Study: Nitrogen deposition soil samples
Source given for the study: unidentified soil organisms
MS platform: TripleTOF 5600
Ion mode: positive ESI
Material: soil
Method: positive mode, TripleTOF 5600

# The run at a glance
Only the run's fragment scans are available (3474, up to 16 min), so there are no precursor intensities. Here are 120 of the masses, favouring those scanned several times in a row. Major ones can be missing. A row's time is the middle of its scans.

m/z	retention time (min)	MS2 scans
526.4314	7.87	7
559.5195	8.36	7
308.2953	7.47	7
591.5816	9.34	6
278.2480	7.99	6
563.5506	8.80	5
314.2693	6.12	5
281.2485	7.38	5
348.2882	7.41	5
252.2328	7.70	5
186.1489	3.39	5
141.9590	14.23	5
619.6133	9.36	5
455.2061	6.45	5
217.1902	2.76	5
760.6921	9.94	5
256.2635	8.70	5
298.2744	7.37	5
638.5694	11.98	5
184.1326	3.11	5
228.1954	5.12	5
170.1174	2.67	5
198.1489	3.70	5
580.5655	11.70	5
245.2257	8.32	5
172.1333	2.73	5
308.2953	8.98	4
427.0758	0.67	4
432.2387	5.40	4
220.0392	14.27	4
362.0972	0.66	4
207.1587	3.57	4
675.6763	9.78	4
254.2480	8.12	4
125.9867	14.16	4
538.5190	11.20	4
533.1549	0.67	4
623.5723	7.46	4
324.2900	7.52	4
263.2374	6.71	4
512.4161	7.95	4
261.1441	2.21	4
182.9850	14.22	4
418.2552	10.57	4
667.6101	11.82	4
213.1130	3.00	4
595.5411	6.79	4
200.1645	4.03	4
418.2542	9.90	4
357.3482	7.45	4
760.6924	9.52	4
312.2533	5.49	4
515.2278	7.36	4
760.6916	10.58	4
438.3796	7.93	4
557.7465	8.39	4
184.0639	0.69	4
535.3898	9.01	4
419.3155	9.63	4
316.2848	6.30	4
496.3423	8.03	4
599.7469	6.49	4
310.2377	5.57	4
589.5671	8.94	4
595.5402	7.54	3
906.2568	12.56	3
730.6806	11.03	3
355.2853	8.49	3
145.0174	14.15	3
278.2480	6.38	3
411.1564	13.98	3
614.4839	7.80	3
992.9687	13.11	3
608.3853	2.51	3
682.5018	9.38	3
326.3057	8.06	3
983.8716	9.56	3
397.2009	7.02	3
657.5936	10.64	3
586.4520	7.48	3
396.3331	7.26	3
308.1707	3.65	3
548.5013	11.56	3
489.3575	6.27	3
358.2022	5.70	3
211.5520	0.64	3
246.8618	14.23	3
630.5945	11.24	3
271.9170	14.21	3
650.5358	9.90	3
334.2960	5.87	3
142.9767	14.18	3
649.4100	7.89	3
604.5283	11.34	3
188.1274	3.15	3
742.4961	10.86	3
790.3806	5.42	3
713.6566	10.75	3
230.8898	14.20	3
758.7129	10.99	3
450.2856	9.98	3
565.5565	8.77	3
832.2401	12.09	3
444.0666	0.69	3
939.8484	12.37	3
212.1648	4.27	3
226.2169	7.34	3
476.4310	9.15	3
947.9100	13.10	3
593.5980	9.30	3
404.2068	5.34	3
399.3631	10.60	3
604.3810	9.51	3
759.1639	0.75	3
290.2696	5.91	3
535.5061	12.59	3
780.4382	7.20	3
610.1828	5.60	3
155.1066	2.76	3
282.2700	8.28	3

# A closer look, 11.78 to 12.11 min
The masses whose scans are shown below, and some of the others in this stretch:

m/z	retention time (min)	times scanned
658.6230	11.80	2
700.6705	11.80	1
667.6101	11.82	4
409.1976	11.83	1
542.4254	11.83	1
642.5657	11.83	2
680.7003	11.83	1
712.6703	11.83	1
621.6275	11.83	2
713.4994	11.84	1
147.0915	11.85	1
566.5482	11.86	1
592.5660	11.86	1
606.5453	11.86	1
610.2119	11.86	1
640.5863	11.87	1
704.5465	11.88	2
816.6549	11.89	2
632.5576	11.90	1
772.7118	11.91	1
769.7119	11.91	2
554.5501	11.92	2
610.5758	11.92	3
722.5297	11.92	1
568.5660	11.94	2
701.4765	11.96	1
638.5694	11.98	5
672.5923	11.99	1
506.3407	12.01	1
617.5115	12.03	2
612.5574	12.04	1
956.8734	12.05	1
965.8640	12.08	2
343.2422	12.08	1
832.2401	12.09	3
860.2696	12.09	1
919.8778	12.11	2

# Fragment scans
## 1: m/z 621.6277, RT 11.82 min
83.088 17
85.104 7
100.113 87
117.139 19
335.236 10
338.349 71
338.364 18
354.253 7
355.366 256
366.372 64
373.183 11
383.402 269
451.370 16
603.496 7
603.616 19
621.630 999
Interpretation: C40H81N2O2+; most likely C40H80N2O2 as [M+H]+. No structure assigned.
Ranked candidates for C40H80N2O2 [M+H]+: CCCCCCCCCCCCCCCCCC(=O)NCCCCCCNC(=O)CCCCCCCCCCCCCCC (in silico) 0.19 | N-[(5R)-5-(hexadecanoylamino)hexyl]octadecanamide, CCCCCCCCCCCCCCCCCC(=O)NCCCCC(C)NC(=O)CCCCCCCCCCCCCCC 0.07 | N-[(2R)-6-(hexadecanoylamino)hexan-2-yl]octadecanamide, CCCCCCCCCCCCCCCCCC(=O)NC(C)CCCCNC(=O)CCCCCCCCCCCCCCC 0.04 | none of these 0.70
Fragment ions: 621.630 = precursor | 603.616 = C40H79N2O+ (H2O lost) | 383.402 = C24H51N2O+ | 366.372 = C24H48NO+ | 355.366 = C22H47N2O+ | 117.139 = C6H17N2+ | 100.113 = C6H14N+

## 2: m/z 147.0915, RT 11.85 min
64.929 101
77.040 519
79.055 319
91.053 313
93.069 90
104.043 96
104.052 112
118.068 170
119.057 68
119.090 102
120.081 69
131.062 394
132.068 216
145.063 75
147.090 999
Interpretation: Mass differences fit HCN to 120.081. Fragments with one fitting formula: 120.081 C8H10N+, 79.055 C6H7+, 77.040 C6H5+. No formula scored well. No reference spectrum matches.

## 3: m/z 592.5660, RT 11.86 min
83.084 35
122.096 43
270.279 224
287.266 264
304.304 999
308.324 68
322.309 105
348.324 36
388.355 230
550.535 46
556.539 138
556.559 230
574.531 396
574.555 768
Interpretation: The ion is C38H74NO3+. This scan alone may not settle the call.

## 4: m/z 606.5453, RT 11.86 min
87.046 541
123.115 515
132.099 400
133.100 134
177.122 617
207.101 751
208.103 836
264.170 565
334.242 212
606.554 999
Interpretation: The ion is C36H73NNaO4+. This ion alone may not settle the call.

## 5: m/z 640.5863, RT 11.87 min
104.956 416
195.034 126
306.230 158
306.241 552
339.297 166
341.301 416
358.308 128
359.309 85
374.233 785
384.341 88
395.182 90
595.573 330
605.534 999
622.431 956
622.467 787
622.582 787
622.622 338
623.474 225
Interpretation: Best ion formula, uncertain: C39H78NO5+.

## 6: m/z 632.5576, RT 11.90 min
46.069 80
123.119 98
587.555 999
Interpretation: The ion is C38H75NNaO4+. This ion alone may not settle the call.

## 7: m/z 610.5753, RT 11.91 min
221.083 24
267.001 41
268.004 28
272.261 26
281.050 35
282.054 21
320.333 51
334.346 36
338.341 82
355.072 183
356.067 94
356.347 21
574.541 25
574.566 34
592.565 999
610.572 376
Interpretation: C38H76NO4+; most likely C38H75NO4 as [M+H]+. No structure assigned.
Fragment ions: 610.572 = precursor | 592.565 = C38H74NO3+ (H2O lost) | 338.341 = C22H44NO+ | 320.333 = C22H42N+

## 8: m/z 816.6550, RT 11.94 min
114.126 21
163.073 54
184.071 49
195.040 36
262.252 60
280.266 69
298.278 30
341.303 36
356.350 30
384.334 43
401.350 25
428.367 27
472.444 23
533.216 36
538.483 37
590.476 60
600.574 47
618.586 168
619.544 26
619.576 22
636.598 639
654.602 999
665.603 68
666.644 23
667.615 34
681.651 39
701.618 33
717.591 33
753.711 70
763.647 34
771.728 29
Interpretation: Tentatively the lipid HexCer 40:1;O4 (C46H89NO10, [M+H]+).
Fragment ions: 665.603 = C42H81O5+ | 654.602 = C40H80NO5+ | 636.598 = C40H78NO4+ | 618.586 = C40H76NO3+ | 262.252 = C18H32N+

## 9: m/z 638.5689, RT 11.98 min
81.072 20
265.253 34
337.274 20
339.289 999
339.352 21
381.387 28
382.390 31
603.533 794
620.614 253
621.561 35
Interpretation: DG 18:1_18:1, C39H72O5, [M+NH4]+; diacylglycerol by its class-specific fragments.
Fragment ions: 603.533 = C39H71O4+ (H2O + NH3 lost) | 339.289 = C21H39O3+

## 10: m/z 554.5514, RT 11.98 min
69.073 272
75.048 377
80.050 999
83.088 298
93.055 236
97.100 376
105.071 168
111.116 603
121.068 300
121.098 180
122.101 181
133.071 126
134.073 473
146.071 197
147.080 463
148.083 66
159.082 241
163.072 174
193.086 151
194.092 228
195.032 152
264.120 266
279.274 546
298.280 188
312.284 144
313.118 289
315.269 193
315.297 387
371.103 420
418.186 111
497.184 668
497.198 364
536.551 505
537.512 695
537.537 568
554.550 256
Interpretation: Best ion formula, uncertain: C35H72NO3+.

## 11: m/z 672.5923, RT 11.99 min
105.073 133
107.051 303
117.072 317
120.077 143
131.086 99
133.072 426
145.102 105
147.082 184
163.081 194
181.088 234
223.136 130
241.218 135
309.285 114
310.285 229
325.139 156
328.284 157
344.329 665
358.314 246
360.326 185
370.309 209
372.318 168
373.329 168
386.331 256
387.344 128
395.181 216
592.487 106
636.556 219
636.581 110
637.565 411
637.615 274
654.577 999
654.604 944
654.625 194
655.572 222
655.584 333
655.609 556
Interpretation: Best ion formula, uncertain: C43H78NO4+.

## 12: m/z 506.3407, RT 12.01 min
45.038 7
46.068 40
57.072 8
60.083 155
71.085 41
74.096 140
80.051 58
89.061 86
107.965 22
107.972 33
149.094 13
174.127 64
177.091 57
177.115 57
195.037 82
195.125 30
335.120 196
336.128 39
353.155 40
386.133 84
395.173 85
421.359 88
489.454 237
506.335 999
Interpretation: Fragments with one fitting formula: 89.061 C4H9O2+, 74.096 C4H12N+, 71.085 C5H11+. Commonly read as 89.061 (polyethylene glycol unit), though other structures fit. No formula scored well. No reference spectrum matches.

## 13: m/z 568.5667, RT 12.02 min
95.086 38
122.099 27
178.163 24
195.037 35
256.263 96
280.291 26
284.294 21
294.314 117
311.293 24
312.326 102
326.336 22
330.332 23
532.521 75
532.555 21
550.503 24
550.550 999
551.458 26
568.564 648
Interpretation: Best ion formula, uncertain: C36H74NO3+. This scan alone may not settle the call.

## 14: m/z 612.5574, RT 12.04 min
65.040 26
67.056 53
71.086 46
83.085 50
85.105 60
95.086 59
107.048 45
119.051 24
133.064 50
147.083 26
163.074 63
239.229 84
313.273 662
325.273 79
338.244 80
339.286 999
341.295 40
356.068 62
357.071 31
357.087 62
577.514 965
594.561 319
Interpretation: The fragments point to diacylglycerol: DG 16:0_18:1, C37H70O5, [M+NH4]+.
Fragment ions: 325.273 = C20H37O3+ | 313.273 = C19H37O3+ | 163.074 = C10H11O2+ | 133.064 = C9H9O+ | 107.048 = C7H7O+ | 95.086 = C7H11+ | 83.085 = C6H11+ | 71.086 = C5H11+

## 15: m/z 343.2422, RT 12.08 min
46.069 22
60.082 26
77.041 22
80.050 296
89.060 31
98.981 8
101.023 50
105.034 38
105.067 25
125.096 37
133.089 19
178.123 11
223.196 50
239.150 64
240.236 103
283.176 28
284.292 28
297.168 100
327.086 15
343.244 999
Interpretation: Fragments with one fitting formula: 101.023 C4H5O3+, 89.060 C4H9O2+, 80.050 C5H6N+. No formula scored well. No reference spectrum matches.

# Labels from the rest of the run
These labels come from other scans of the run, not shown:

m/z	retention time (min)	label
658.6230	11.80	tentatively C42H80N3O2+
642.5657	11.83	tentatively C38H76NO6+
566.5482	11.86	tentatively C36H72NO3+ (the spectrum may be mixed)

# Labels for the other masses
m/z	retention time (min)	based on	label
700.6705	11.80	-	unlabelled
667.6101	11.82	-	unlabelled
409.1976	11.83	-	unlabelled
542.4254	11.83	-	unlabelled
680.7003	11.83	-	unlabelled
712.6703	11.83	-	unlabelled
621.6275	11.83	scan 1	probably C40H80N2O2 [M+H]+
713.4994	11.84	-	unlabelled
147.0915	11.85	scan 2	unlabelled
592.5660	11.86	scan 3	probably C38H74NO3+
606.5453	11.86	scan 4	probably C36H73NNaO4+
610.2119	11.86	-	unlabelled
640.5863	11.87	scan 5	tentatively C39H78NO5+
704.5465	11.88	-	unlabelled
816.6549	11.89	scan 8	tentatively HexCer 40:1;O4, C46H89NO10 [M+H]+
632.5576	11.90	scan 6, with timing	probably [M+Na]+ of the molecule that gives 610.5758 (C38H75NO4)
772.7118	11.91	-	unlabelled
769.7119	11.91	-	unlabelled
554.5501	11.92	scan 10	tentatively C35H72NO3+
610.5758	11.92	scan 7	probably C38H75NO4 [M+H]+
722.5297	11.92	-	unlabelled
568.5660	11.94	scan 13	tentatively C36H74NO3+
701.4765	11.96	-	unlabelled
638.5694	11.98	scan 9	DG 18:1_18:1, C39H72O5 [M+NH4]+
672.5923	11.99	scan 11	tentatively C43H78NO4+
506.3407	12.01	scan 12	unlabelled
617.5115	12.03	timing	probably [M+Na]+ of the molecule that gives 612.5574 (DG 16:0_18:1)
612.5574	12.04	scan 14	DG 16:0_18:1, C37H70O5 [M+NH4]+
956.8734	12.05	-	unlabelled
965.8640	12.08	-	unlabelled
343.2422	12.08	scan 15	unlabelled
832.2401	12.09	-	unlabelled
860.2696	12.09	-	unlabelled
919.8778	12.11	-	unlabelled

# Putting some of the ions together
- At 11.92 min, 2 masses probably come from one molecule, C38H75NO4: 610.5758 [M+H]+ and 632.5576 [M+Na]+.
- At 12.04 min, 2 masses probably come from one molecule, DG 16:0_18:1 (C37H70O5): 612.5574 [M+NH4]+ and 617.5115 [M+Na]+.